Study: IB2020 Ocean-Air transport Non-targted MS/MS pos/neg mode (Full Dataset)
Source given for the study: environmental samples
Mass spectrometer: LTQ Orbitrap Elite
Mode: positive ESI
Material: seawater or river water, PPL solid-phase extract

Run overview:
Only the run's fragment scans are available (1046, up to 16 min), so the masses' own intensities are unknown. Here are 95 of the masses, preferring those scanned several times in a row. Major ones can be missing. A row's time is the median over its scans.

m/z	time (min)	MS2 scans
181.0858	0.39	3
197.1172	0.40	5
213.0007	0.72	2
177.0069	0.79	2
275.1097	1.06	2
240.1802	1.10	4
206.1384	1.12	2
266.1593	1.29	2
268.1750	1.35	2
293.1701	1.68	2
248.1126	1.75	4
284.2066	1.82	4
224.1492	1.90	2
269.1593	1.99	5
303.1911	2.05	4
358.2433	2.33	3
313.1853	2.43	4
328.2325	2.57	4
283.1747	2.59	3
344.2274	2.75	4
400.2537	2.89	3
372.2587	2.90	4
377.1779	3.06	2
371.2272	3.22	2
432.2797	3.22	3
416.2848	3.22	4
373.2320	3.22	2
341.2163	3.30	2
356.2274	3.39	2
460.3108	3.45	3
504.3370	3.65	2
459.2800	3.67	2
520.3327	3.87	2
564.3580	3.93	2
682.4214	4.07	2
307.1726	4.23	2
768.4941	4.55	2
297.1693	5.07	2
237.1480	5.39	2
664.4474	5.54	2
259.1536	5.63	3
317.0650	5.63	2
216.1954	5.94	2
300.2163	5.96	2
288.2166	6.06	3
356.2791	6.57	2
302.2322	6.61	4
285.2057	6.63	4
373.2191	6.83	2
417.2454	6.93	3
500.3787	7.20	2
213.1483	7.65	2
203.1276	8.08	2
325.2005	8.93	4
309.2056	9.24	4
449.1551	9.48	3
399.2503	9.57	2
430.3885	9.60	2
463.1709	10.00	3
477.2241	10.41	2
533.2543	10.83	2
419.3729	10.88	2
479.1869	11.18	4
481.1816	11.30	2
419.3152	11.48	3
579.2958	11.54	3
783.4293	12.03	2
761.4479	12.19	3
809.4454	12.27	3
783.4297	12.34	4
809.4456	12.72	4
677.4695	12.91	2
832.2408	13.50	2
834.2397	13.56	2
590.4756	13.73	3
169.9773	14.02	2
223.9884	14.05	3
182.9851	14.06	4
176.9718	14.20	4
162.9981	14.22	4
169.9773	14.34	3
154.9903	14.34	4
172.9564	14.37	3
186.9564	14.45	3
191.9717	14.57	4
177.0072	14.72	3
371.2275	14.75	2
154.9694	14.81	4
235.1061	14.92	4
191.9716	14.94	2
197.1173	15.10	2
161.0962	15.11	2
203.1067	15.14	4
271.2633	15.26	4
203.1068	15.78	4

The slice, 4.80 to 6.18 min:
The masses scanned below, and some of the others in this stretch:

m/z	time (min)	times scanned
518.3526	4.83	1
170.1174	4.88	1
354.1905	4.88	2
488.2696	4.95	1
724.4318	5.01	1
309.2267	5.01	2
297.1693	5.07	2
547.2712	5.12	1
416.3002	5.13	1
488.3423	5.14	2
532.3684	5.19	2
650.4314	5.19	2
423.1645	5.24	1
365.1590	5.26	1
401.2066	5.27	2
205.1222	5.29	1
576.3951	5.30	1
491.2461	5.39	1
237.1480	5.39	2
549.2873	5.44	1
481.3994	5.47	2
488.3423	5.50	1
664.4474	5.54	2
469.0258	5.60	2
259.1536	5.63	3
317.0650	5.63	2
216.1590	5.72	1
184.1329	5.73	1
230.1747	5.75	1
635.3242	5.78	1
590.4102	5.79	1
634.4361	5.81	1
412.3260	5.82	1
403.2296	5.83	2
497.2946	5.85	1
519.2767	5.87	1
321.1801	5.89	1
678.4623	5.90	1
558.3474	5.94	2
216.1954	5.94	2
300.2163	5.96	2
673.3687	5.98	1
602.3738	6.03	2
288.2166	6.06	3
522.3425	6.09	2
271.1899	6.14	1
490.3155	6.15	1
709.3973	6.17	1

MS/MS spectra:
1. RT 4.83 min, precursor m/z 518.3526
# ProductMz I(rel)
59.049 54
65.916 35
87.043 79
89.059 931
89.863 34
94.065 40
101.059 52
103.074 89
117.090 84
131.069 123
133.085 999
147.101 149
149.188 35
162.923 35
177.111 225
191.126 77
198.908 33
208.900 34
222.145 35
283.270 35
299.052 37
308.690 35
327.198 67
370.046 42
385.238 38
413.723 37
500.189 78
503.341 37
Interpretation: Likely formula C23H48O11 ([M+NH4]+, ion C23H52NO11+). Likely class: Organooxygen compounds.
Peak formulas, by exact mass:
- 59.049 C3H7O+
- 87.043 C4H7O2+
- 89.059 C4H9O2+
- 101.059 C5H9O2+
- 103.074 C5H11O2+
- 117.090 C6H13O2+
- 131.069 C6H11O3+
- 133.085 C6H13O3+
- 147.101 C7H15O3+
- 177.111 C8H17O4+
- 191.126 C9H19O4+

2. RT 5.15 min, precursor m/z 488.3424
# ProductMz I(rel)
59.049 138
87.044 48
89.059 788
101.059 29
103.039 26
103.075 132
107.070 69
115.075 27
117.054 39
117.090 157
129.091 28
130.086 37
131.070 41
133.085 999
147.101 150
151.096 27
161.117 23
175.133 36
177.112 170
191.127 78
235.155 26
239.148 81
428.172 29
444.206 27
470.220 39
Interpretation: Likely formula C22H46O10 ([M+NH4]+, ion C22H50NO10+). Likely class: Organooxygen compounds.
Ranked candidates for C22H46O10 [M+NH4]+:
- CCCOCCOCCOCCOCCOCCOCCOCCOCCOCCOC 0.28
- COCCOCCOCCOCCOCCOCCOCCOCCOCCOC(C)C 0.11
- not listed 0.61
Peak formulas, by exact mass:
- 59.049 C3H7O+
- 87.044 C4H7O2+
- 89.059 C4H9O2+
- 103.075 C5H11O2+
- 107.070 C4H11O3+
- 117.090 C6H13O2+
- 131.070 C6H11O3+
- 133.085 C6H13O3+
- 147.101 C7H15O3+
- 177.112 C8H17O4+
- 191.127 C9H19O4+
- 239.148 C10H23O6+

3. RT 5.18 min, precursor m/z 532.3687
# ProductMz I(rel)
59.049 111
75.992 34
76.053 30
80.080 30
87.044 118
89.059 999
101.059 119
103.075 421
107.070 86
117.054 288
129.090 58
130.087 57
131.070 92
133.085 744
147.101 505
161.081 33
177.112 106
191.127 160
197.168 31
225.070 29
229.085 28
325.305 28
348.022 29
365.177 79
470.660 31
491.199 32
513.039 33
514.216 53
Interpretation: Likely formula C24H50O11 ([M+NH4]+, ion C24H54NO11+). Likely class: Organooxygen compounds.
Ranked candidates for C24H50O11 [M+NH4]+:
- COCCOCCOCCOCCOCCOCCOCCOCCOCCOCCOC(C)C 0.11
- not listed 0.89
Peak formulas, by exact mass:
- 59.049 C3H7O+
- 87.044 C4H7O2+
- 89.059 C4H9O2+
- 101.059 C5H9O2+
- 103.075 C5H11O2+
- 107.070 C4H11O3+
- 117.054 C5H9O3+
- 129.090 C7H13O2+
- 131.070 C6H11O3+
- 133.085 C6H13O3+
- 147.101 C7H15O3+
- 191.127 C9H19O4+

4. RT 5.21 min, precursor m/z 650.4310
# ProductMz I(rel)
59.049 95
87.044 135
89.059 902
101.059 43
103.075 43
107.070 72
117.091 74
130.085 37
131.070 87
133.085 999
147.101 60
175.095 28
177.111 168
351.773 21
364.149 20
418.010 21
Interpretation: Likely formula C29H60O14 ([M+NH4]+, ion C29H64NO14+). Likely class: Organooxygen compounds.
Peak formulas, by exact mass:
- 59.049 C3H7O+
- 87.044 C4H7O2+
- 89.059 C4H9O2+
- 101.059 C5H9O2+
- 103.075 C5H11O2+
- 107.070 C4H11O3+
- 117.091 C6H13O2+
- 131.070 C6H11O3+
- 133.085 C6H13O3+
- 147.101 C7H15O3+
- 177.111 C8H17O4+

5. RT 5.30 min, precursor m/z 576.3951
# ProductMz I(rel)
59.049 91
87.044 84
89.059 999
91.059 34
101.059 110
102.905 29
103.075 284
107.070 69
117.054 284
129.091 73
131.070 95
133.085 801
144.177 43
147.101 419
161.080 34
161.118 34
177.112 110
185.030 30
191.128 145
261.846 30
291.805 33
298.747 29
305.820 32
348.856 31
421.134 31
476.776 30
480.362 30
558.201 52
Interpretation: Likely formula C26H54O12 ([M+NH4]+, ion C26H58NO12+). Likely class: Organooxygen compounds.
Ranked candidates for C26H54O12 [M+NH4]+:
- COCCOCCOCCOCCOCCOCCOCCOCCOCCOCCOCCOC(C)C 0.21
- CCCOCCOCCOCCOCCOCCOCCOCCOCCOCCOCCOCCOC 0.09
- CCCOCCOCCOCCOCC(COCCOCCOCCOC)OCCOCCOCCOC 0.04
- not listed 0.66
Peak formulas, by exact mass:
- 59.049 C3H7O+
- 87.044 C4H7O2+
- 89.059 C4H9O2+
- 101.059 C5H9O2+
- 103.075 C5H11O2+
- 107.070 C4H11O3+
- 117.054 C5H9O3+
- 129.091 C7H13O2+
- 131.070 C6H11O3+
- 133.085 C6H13O3+
- 147.101 C7H15O3+
- 177.112 C8H17O4+

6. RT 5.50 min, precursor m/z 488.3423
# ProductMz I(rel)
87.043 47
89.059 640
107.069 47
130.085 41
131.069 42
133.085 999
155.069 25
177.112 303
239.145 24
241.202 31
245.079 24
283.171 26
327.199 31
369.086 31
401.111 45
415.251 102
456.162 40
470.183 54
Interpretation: Likely formula C22H46O10 ([M+NH4]+, ion C22H50NO10+).
Ranked candidates for C22H46O10 [M+NH4]+:
- CCCCC(O)COCCOCCOCCOCCOCCOCCOCCOCCO 0.17
- CC(C)CC(O)COCCOCCOCCOCCOCCOCCOCCOCCO 0.04
- CCC(C)C(O)COCCOCCOCCOCCOCCOCCOCCOCCO 0.04
- CCCCOCCOCCOCCOCCOCCOCCOCCOCCOCCO 0.04
- not listed 0.71
Peak formulas, by exact mass:
- 87.043 C4H7O2+
- 89.059 C4H9O2+
- 107.069 C4H11O3+
- 131.069 C6H11O3+
- 133.085 C6H13O3+
- 177.112 C8H17O4+
- 415.251 C18H39O10+ loss of C4H11N

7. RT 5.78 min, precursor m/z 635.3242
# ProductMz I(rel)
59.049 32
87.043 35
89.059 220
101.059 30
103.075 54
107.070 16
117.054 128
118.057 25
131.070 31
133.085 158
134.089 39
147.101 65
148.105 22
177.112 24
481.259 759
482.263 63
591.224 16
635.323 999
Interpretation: Fragments with one fitting formula: 147.101 C7H15O3+, 133.085 C6H13O3+, 117.054 C5H9O3+, 103.075 C5H11O2+, 89.059 C4H9O2+. Formula: undetermined. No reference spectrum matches.

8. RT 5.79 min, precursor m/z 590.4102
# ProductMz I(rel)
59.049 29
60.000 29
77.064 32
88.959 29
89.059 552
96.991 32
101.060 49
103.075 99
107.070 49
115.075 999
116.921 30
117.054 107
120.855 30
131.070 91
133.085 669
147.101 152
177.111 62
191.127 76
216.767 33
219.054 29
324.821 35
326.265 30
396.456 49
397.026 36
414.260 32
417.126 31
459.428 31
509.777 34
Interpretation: Ion formula probably C27H60NO12+. Likely class: Organooxygen compounds.
Peak formulas, by exact mass:
- 89.059 C4H9O2+
- 101.060 C5H9O2+
- 103.075 C5H11O2+
- 107.070 C4H11O3+
- 115.075 C6H11O2+
- 117.054 C5H9O3+
- 131.070 C6H11O3+
- 133.085 C6H13O3+
- 147.101 C7H15O3+
- 177.111 C8H17O4+
- 191.127 C9H19O4+

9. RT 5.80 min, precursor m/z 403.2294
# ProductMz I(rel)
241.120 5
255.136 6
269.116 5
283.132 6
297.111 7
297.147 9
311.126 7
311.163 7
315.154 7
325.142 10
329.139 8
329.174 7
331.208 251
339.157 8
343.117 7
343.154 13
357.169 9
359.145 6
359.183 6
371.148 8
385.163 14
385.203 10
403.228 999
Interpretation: Composition C18H36NaO8+; not identified further. This scan alone may not settle the call.
Peak formulas, by exact mass:
- 331.208 C15H32NaO6+ loss of C3H4O2
- 403.228 C18H36NaO8+ precursor

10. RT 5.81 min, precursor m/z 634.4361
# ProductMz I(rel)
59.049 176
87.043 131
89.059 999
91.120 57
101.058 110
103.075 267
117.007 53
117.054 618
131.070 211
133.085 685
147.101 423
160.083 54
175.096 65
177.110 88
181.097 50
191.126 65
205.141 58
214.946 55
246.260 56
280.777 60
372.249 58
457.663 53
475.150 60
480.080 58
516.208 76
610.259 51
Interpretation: Likely formula C29H60O13 ([M+NH4]+, ion C29H64NO13+). Likely class: Organooxygen compounds.
Peak formulas, by exact mass:
- 59.049 C3H7O+
- 87.043 C4H7O2+
- 89.059 C4H9O2+
- 101.058 C5H9O2+
- 103.075 C5H11O2+
- 117.054 C5H9O3+
- 131.070 C6H11O3+
- 133.085 C6H13O3+
- 147.101 C7H15O3+
- 175.096 C8H15O4+
- 177.110 C8H17O4+
- 205.141 C10H21O4+

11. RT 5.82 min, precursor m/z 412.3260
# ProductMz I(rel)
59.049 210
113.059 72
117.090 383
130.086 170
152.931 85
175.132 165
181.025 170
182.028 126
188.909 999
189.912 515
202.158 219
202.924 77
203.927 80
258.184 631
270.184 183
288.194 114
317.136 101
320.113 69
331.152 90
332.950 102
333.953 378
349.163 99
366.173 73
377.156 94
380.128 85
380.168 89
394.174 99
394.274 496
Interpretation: Composition C20H46NO7+; not identified further. This scan alone may not settle the call.

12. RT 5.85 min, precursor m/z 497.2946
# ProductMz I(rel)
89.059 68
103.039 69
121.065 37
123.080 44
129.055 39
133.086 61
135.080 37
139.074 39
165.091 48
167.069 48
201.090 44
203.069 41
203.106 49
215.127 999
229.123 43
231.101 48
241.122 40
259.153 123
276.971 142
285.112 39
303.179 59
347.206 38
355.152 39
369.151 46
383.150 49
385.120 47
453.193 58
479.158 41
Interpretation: Likely formula C23H44O11 ([M+H]+, ion C23H45O11+). This scan alone may not settle the call.
Ranked candidates for C23H44O11 [M+H]+:
- C#CCOCCOCCOCCOCCOCCOCCOCCOCCOCCOCCO 0.20
- not listed 0.80
Peak formulas, by exact mass:
- 89.059 C4H9O2+
- 103.039 C4H7O3+
- 123.080 C8H11O+
- 133.086 C6H13O3+
- 165.091 C10H13O2+
- 167.069 C9H11O3+
- 201.090 C13H13O2+
- 203.069 C12H11O3+
- 203.106 C13H15O2+
- 215.127 C11H19O4+
- 231.101 C14H15O3+
- 259.153 C13H23O5+
- 303.179 C15H27O6+ loss of C8H18O5

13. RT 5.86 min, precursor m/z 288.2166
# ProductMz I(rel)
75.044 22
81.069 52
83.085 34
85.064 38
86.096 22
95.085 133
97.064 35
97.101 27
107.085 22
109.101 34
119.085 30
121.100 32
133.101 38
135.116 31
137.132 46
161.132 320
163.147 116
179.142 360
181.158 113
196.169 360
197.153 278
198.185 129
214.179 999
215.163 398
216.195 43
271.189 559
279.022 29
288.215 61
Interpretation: Composition C15H30NO4+; not identified further.
Peak formulas, by exact mass:
- 81.069 C6H9+
- 95.085 C7H11+ loss of C8H19NO4
- 137.132 C10H17+ loss of C5H13NO4
- 161.132 C12H17+
- 163.147 C12H19+
- 179.142 C12H19O+
- 181.158 C12H21O+ loss of C3H9NO3
- 196.169 C12H22NO+ loss of C3H8O3
- 197.153 C12H21O2+ loss of C3H9NO2
- 198.185 C12H24NO+ loss of C3H6O3
- 214.179 C12H24NO2+ loss of C3H6O2
- 215.163 C12H23O3+ loss of C3H7NO
- 216.195 C12H26NO2+ loss of C3H4O2
- 271.189 C15H27O4+ loss of NH3
- 288.215 C15H30NO4+ precursor

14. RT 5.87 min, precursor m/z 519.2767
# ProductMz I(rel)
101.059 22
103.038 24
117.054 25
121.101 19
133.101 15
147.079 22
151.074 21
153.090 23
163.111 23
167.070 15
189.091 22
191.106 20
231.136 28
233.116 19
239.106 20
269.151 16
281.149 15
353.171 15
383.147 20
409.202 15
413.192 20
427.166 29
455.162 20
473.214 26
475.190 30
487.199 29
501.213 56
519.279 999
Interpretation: Elutes with scan 12, and together they fit one molecule, C23H44O11, as [M+H]+ there and [M+Na]+ here. Without that clue: Fragments with one fitting formula: 163.111 C11H15O+, 153.090 C9H13O2+, 147.079 C10H11O+, 133.101 C10H13+, 121.101 C9H13+, 117.054 C5H9O3+, 103.038 C4H7O3+. Formula: undetermined. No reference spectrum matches.

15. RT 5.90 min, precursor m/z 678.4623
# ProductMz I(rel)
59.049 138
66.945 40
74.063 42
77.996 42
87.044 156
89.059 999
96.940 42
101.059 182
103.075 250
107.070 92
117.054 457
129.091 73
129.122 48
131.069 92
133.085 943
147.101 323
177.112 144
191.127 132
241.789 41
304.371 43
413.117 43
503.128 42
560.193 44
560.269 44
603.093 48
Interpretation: Likely formula C31H64O14 ([M+NH4]+, ion C31H68NO14+). Likely class: Organooxygen compounds.
Peak formulas, by exact mass:
- 59.049 C3H7O+
- 87.044 C4H7O2+
- 89.059 C4H9O2+
- 101.059 C5H9O2+
- 103.075 C5H11O2+
- 107.070 C4H11O3+
- 117.054 C5H9O3+
- 129.091 C7H13O2+
- 131.069 C6H11O3+
- 133.085 C6H13O3+
- 147.101 C7H15O3+
- 177.112 C8H17O4+
- 191.127 C9H19O4+

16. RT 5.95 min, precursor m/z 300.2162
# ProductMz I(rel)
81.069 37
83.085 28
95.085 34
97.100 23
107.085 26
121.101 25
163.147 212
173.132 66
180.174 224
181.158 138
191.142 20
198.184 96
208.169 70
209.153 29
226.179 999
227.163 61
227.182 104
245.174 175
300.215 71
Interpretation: Likely formula C16H29NO4 ([M+H]+, ion C16H30NO4+).
Peak formulas, by exact mass:
- 163.147 C12H19+ loss of C4H11NO4
- 173.132 C13H17+
- 180.174 C12H22N+ loss of C4H8O4
- 181.158 C12H21O+ loss of C4H9NO3
- 198.184 C12H24NO+ loss of C4H6O3
- 208.169 C13H22NO+ loss of C3H8O3
- 226.179 C13H24NO2+ loss of C3H6O2
- 227.163 C13H23O3+ loss of C3H7NO
- 245.174 C13H25O4+ loss of C3H5N
- 300.215 C16H30NO4+ precursor

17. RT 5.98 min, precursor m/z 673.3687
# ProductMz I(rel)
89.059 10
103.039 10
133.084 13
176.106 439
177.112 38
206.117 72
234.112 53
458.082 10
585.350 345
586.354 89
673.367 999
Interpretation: Ranked ion formulas (unconfirmed): C36H53N2O10+, score 0.32. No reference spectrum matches.

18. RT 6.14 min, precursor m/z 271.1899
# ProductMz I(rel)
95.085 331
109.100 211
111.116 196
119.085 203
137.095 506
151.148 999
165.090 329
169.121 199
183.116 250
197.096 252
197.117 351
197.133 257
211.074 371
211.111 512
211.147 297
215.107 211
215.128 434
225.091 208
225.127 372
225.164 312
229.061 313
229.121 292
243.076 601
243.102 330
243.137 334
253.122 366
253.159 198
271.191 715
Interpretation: Ion formula probably C15H27O4+.

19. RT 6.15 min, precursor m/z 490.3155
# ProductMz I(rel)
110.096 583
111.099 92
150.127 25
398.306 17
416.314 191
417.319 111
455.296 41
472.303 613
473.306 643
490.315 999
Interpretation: Ion formula probably C28H44NO6+.
Ranked candidates for C28H43NO6 [M+H]+:
- Borrelidin, CC1CC(C)CC(C)C(O)C(C#N)=CC=CCC(C2CCCC2C(=O)O)OC(=O)CC(O)C(C)C1 0.18
- not listed 0.82
Peak formulas, by exact mass:
- 110.096 C7H12N+
- 416.314 C26H42NO3+ loss of C2H2O3
- 472.303 C28H42NO5+ loss of H2O
- 490.315 C28H44NO6+ precursor

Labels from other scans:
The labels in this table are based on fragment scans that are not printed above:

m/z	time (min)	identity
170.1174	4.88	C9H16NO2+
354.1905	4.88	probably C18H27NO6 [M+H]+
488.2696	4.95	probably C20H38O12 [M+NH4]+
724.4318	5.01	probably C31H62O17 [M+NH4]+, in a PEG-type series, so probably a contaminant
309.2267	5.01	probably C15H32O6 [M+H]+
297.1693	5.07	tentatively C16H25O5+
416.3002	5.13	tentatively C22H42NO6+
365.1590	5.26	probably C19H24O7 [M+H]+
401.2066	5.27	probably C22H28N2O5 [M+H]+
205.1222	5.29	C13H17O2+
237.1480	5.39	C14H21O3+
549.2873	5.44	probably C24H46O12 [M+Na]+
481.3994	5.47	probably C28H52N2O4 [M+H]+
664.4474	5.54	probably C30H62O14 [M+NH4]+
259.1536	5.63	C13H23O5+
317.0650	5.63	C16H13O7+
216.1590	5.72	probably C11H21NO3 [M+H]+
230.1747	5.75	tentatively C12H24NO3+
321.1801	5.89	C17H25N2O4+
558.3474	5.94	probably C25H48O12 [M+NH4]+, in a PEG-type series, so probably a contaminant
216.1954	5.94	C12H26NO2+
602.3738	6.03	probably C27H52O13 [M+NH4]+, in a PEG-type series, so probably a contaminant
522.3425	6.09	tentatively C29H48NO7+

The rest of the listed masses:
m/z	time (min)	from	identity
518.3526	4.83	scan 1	probably C23H48O11 [M+NH4]+
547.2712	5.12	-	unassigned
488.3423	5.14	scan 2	probably C22H46O10 [M+NH4]+
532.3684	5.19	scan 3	probably C24H50O11 [M+NH4]+
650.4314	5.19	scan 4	probably C29H60O14 [M+NH4]+
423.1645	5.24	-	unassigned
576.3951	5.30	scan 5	probably C26H54O12 [M+NH4]+
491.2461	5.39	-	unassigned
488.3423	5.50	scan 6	probably C22H46O10 [M+NH4]+
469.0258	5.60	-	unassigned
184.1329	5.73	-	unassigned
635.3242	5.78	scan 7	unassigned
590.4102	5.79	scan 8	tentatively C27H60NO12+
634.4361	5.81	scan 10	probably C29H60O13 [M+NH4]+
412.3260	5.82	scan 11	probably C20H46NO7+
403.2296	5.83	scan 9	probably C18H36NaO8+
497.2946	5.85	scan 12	probably C23H44O11 [M+H]+
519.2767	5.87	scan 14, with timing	probably [M+Na]+ of the molecule that gives 497.2946 (C23H44O11)
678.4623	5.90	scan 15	probably C31H64O14 [M+NH4]+
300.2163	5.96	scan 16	probably C16H29NO4 [M+H]+
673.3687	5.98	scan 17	unassigned
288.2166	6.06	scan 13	C15H30NO4+
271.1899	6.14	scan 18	tentatively C15H27O4+
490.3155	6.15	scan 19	tentatively C28H44NO6+
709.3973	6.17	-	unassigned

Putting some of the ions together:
- At 5.85 min, 2 masses probably come from one molecule, C23H44O11: 497.2946 [M+H]+ and 519.2767 [M+Na]+.